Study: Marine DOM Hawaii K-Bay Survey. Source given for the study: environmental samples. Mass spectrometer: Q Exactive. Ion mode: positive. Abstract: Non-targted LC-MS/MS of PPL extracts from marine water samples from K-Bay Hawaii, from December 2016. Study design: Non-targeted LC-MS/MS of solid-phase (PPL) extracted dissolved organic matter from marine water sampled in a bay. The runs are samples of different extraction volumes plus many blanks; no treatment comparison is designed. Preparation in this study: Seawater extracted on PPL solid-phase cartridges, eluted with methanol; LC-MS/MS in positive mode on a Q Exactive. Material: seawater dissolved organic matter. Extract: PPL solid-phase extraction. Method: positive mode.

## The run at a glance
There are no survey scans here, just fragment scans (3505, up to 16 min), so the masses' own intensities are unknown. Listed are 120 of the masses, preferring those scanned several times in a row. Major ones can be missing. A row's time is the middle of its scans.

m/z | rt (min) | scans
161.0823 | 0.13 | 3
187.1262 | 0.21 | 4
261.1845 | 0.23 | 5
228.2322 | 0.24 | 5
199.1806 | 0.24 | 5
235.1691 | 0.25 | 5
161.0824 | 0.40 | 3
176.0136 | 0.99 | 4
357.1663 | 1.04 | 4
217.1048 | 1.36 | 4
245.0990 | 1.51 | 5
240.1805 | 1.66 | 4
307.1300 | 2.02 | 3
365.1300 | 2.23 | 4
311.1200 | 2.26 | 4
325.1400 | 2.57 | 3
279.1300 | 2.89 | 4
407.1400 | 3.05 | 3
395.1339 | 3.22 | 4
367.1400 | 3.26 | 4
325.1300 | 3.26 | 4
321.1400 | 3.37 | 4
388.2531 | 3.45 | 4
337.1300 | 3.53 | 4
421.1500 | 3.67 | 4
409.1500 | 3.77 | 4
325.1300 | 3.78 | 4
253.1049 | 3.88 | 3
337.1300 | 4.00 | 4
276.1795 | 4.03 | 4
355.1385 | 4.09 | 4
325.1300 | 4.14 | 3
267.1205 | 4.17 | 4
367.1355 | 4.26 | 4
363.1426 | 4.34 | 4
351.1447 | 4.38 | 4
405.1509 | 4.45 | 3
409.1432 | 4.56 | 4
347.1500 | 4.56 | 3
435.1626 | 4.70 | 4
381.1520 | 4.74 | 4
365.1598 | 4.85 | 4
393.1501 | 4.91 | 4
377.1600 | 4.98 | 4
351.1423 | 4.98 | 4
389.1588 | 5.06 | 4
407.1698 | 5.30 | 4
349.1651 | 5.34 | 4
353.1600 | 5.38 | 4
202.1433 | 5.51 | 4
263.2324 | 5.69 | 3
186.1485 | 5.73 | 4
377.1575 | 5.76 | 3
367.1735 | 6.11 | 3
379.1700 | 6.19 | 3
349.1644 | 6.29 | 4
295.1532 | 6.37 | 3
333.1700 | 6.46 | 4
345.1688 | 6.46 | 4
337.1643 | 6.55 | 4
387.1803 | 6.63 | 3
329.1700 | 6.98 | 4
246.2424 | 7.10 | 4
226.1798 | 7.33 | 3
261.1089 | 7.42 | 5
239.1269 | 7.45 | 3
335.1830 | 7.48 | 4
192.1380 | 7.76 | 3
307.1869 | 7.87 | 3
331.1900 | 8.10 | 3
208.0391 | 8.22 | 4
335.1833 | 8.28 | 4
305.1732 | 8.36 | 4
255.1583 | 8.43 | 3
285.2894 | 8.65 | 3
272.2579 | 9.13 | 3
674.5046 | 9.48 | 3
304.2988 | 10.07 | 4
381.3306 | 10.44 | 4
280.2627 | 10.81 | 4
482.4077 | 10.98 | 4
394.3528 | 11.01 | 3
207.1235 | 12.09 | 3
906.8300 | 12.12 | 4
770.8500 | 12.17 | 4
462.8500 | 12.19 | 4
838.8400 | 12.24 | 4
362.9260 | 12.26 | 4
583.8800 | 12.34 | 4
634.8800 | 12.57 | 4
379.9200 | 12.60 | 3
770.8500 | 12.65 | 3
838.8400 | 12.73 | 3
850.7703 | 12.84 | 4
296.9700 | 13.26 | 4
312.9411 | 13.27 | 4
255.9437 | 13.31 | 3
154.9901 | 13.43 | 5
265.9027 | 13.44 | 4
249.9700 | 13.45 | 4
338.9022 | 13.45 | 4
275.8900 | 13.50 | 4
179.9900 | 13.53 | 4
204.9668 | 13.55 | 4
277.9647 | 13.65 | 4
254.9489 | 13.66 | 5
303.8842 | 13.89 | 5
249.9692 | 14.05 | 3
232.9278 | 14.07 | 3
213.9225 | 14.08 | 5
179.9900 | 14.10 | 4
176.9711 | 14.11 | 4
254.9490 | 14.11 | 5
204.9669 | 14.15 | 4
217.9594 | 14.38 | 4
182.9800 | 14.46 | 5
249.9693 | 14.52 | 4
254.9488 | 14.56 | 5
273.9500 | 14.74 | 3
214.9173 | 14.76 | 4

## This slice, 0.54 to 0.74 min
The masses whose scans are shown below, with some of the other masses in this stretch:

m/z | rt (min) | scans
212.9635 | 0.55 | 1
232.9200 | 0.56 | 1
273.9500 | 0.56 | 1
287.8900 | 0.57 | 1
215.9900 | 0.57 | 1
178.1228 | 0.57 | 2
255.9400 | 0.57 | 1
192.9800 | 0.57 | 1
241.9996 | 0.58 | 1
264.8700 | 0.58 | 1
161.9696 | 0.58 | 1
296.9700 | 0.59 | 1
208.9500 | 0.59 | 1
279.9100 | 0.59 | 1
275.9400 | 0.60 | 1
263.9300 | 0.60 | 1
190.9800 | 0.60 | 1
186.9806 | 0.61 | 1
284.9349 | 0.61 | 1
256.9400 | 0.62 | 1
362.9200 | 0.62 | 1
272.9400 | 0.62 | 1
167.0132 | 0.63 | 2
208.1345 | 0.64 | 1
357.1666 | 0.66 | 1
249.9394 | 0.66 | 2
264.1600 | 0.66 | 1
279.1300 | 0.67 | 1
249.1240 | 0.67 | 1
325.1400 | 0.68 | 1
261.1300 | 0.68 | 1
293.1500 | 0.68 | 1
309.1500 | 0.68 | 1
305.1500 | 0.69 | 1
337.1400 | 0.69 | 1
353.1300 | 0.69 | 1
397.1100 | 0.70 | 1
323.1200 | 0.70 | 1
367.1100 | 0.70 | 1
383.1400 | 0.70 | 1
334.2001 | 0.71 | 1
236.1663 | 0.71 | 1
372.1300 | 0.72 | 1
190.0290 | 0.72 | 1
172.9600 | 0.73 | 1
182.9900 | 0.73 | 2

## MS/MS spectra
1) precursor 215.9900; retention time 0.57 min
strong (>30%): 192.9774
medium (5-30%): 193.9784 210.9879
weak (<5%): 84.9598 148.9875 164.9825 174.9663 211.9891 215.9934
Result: Likely inorganic or metal-containing ion.

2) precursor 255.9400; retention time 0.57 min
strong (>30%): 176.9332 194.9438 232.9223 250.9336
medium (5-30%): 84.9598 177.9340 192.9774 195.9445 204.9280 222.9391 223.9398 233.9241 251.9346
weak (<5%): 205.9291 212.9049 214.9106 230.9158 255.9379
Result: Likely inorganic or metal-containing ion.

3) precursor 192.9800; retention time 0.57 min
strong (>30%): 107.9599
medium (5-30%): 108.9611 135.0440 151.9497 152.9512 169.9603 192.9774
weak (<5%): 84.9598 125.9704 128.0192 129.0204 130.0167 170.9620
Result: Likely inorganic or metal-containing ion.

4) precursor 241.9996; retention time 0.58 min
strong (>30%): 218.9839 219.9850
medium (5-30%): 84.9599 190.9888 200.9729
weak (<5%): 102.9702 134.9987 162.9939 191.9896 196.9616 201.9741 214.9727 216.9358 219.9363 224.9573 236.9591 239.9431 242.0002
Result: Likely inorganic or metal-containing ion.

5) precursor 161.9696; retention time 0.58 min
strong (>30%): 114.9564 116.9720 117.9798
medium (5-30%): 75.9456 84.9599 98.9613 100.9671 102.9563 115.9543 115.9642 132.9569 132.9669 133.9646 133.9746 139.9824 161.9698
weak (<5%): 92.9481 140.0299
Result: Likely inorganic or metal-containing ion.

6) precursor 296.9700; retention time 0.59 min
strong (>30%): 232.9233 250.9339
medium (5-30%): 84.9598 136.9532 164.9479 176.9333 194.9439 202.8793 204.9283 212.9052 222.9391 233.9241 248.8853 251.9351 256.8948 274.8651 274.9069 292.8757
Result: Likely inorganic or metal-containing ion. This scan alone may not settle the call.

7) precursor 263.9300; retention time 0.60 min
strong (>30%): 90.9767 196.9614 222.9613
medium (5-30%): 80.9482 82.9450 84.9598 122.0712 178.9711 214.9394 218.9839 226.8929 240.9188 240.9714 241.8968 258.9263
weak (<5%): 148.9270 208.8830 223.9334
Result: Ion formula probably C7H3KN3O2S2+. Much of the strong signal is not assigned to this ion.

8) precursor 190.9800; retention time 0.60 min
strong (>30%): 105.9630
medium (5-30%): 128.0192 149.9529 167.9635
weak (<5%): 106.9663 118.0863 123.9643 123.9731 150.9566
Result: Likely inorganic or metal-containing ion.

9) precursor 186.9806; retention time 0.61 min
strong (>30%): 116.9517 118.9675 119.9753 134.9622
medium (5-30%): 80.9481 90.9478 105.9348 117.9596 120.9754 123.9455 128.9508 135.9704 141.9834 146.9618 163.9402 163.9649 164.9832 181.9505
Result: Likely inorganic or metal-containing ion.

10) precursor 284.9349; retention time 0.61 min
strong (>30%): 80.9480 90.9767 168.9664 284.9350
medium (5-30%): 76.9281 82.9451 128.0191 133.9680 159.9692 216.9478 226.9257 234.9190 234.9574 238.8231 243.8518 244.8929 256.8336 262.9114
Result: Likely inorganic or metal-containing ion.

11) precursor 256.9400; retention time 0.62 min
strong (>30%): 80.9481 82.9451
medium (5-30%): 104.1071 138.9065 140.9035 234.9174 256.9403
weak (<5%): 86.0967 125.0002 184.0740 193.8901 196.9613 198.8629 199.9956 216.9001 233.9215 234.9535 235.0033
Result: Likely inorganic or metal-containing ion.

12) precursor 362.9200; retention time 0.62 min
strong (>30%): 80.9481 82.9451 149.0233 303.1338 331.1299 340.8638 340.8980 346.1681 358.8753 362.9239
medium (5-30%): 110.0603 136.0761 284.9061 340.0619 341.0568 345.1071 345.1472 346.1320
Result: Unassigned.

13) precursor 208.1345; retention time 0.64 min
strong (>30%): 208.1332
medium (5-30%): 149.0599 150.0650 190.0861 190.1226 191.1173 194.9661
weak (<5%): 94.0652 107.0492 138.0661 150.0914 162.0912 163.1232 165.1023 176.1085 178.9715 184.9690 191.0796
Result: Ion formula probably C12H18NO2+.
Peak formulas, by exact mass:
- 208.1332: C12H18NO2+ (precursor)
- 190.1226: C12H16NO+ loss of H2O
- 162.0912: C10H12NO+ loss of C2H6O
- 150.0914: C9H12NO+ loss of C3H6O
- 149.0599: C9H9O2+ loss of C3H9N
- 107.0492: C7H7O+
- 94.0652: C6H8N+

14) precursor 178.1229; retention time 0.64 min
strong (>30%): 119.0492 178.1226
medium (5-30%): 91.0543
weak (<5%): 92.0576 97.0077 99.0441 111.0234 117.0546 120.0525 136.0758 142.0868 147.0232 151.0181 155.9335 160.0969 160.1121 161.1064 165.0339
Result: Ion formula C11H16NO+; adduct and structure open. This scan alone may not settle the call.
Peak formulas, by exact mass:
- 178.1226: C11H16NO+ (precursor)
- 119.0492: C8H7O+ loss of C3H9N
- 91.0543: C7H7+ loss of C4H9NO

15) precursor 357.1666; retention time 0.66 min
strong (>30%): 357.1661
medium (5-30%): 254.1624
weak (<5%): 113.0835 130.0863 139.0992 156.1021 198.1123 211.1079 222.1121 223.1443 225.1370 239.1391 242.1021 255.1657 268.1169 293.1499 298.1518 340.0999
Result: Unknown.

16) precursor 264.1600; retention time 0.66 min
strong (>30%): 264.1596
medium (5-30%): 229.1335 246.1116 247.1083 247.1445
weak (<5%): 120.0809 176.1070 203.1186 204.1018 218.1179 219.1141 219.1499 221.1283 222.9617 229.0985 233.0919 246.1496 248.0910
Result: Ion formula C15H22NO3+; adduct and structure open. This scan alone may not settle the call.

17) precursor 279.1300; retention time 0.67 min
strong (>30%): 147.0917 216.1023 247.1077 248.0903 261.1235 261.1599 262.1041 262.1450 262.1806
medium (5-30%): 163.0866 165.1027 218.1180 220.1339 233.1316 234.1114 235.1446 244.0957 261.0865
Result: Mass differences fit NH3 to 262.1041.

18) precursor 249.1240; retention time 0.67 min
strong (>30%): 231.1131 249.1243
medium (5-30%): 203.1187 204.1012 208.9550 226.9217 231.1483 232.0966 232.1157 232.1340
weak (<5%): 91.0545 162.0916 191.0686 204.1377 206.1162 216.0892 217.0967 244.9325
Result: Ion formula probably C13H17N2O3+.
Peak formulas, by exact mass:
- 249.1243: C13H17N2O3+ (precursor)
- 232.0966: C13H14NO3+ loss of NH3
- 231.1131: C13H15N2O2+ loss of H2O
- 217.0967: C12H13N2O2+ loss of CH4O
- 206.1162: C12H16NO2+ loss of HNCO
- 204.1012: C12H14NO2+ loss of CH3NO
- 203.1187: C12H15N2O+ loss of CH2O2
- 162.0916: C10H12NO+ loss of C3H5NO2
- 91.0545: C7H7+

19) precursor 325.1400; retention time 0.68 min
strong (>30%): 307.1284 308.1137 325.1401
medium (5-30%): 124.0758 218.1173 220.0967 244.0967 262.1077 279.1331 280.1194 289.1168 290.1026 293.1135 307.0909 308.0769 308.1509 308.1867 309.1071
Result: Likely formula C15H20N2O6 ([M+H]+, ion C15H21N2O6+).
Peak formulas, by exact mass:
- 325.1401: C15H21N2O6+ (precursor)
- 309.1071: C14H17N2O6+ loss of CH4
- 308.1137: C15H18NO6+ loss of NH3
- 307.1284: C15H19N2O5+ loss of H2O
- 293.1135: C14H17N2O5+ loss of CH4O
- 290.1026: C15H16NO5+ loss of H2O + NH3
- 289.1168: C15H17N2O4+ loss of 2 H2O
- 280.1194: C14H18NO5+ loss of CH3NO
- 279.1331: C14H19N2O4+ loss of CH2O2
- 262.1077: C14H16NO4+ loss of CH5NO2
- 244.0967: C14H14NO3+
- 220.0967: C12H14NO3+
- 218.1173: C13H16NO2+
- 124.0758: C7H10NO+

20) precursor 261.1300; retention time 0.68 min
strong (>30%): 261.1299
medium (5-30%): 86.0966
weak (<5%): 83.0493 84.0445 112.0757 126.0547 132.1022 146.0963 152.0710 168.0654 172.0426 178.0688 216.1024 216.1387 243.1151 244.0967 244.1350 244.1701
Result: No annotation.

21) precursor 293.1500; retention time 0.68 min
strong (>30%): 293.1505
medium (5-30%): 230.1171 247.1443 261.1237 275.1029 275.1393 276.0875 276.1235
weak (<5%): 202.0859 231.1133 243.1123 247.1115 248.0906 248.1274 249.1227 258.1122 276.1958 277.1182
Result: Ion formula C15H21N2O4+; adduct and structure open.
Peak formulas, by exact mass:
- 293.1505: C15H21N2O4+ (precursor)
- 277.1182: C14H17N2O4+ loss of CH4
- 276.1235: C15H18NO4+ loss of NH3
- 275.1393: C15H19N2O3+ loss of H2O
- 261.1237: C14H17N2O3+ loss of CH4O
- 258.1122: C15H16NO3+ loss of H2O + NH3
- 249.1227: C13H17N2O3+ loss of C2H4O
- 248.1274: C14H18NO3+ loss of CH3NO
- 248.0906: C13H14NO4+ loss of C2H7N
- 247.1443: C14H19N2O2+ loss of CH2O2
- 243.1123: C14H15N2O2+
- 231.1133: C13H15N2O2+ loss of C2H6O2
- 230.1171: C14H16NO2+ loss of CH5NO2
- 202.0859: C12H12NO2+ loss of C3H9NO2

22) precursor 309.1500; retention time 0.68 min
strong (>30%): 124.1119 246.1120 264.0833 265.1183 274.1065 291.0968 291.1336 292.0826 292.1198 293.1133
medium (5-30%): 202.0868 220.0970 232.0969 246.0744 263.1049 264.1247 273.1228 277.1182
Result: Low-mass fragments fit 124.1119 C8H14N+.

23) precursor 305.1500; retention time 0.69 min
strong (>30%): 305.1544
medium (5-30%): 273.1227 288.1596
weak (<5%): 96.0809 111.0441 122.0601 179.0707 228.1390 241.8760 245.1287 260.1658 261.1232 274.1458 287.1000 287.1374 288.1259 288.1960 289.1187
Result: Mass differences fit CH4O to 273.1227, C2H4O2 to 245.1287. Low-mass fragments fit 96.0809 C6H10N+.

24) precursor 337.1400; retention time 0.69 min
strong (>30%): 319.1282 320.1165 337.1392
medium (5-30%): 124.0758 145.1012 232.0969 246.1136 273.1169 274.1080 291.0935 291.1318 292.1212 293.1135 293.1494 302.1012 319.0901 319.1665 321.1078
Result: Ion formula probably C16H21N2O6+. The call may need more than this one scan.
Peak formulas, by exact mass:
- 337.1392: C16H21N2O6+ (precursor)
- 321.1078: C15H17N2O6+ loss of CH4
- 319.1282: C16H19N2O5+ loss of H2O
- 302.1012: C16H16NO5+ loss of H2O + NH3
- 293.1494: C15H21N2O4+ loss of CO2
- 293.1135: C14H17N2O5+ loss of C2H4O
- 274.1080: C15H16NO4+ loss of CH5NO2
- 246.1136: C14H16NO3+ loss of C2H5NO3
- 232.0969: C13H14NO3+
- 145.1012: C11H13+
- 124.0758: C7H10NO+

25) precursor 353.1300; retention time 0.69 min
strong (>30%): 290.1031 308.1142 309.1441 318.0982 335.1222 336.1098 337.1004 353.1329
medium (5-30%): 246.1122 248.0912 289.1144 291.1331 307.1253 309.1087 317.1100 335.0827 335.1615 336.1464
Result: Mass differences fit 2 H2O to 317.1100, CH2O2 to 307.1253, CH2O2 + H2O to 289.1144.

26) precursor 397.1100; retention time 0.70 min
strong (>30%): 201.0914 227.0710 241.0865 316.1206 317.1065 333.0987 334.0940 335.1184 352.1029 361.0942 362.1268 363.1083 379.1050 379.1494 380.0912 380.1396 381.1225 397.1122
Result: Likely calcium adduct ion: CaC16H25N2O5S+.

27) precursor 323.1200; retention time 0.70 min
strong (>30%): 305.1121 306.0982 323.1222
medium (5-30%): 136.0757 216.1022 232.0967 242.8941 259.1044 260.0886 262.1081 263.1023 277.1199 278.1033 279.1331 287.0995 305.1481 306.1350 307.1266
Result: Mass differences fit 2 H2O to 287.0995, CH2O2 + H2O to 259.1044.

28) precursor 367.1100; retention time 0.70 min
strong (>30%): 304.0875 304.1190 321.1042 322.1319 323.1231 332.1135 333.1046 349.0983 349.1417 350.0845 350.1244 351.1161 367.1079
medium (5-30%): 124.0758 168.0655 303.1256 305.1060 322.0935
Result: Likely metal adduct ion.

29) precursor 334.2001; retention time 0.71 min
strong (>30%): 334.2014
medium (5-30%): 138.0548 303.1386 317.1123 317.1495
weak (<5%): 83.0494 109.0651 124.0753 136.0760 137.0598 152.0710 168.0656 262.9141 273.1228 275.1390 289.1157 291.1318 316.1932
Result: Not annotated.

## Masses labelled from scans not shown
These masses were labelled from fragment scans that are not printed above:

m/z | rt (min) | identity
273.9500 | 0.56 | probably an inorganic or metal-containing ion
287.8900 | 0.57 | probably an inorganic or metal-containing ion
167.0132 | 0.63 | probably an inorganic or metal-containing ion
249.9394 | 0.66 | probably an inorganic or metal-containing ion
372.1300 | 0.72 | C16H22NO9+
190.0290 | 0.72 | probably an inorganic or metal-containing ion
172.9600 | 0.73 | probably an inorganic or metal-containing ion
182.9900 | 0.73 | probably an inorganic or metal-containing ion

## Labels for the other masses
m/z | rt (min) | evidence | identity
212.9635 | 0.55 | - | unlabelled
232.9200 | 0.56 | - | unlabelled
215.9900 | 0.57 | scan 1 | probably an inorganic or metal-containing ion
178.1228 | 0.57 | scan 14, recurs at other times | probably C11H16NO+ (perhaps background, or a peak's tail)
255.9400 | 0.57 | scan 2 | probably an inorganic or metal-containing ion
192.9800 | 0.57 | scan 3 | probably an inorganic or metal-containing ion
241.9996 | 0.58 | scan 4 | probably an inorganic or metal-containing ion
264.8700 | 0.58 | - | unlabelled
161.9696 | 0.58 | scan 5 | probably an inorganic or metal-containing ion
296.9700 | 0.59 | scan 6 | probably an inorganic or metal-containing ion
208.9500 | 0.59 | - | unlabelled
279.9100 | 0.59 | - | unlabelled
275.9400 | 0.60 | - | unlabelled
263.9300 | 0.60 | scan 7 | tentatively C7H3KN3O2S2+ (the spectrum may be mixed)
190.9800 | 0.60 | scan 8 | probably an inorganic or metal-containing ion
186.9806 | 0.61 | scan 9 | probably an inorganic or metal-containing ion
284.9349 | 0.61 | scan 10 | probably an inorganic or metal-containing ion
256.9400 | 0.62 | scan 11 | probably an inorganic or metal-containing ion
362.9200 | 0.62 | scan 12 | unlabelled
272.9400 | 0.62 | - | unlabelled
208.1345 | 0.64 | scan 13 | tentatively C12H18NO2+
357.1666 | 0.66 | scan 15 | unlabelled
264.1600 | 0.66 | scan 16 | probably C15H22NO3+
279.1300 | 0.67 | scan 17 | unlabelled
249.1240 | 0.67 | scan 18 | tentatively C13H17N2O3+
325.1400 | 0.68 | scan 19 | probably C15H20N2O6 [M+H]+
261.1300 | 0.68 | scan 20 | unlabelled
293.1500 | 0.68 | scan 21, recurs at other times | C15H21N2O4+ (perhaps background, or a peak's tail)
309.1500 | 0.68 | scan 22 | unlabelled
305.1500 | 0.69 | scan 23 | unlabelled
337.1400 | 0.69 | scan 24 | tentatively C16H21N2O6+
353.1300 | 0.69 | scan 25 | unlabelled
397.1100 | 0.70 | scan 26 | probably a calcium adduct ion
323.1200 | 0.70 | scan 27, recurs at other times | unlabelled (perhaps background, or a peak's tail)
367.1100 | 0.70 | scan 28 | probably a metal adduct ion
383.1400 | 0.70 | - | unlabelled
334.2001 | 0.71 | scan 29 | unlabelled
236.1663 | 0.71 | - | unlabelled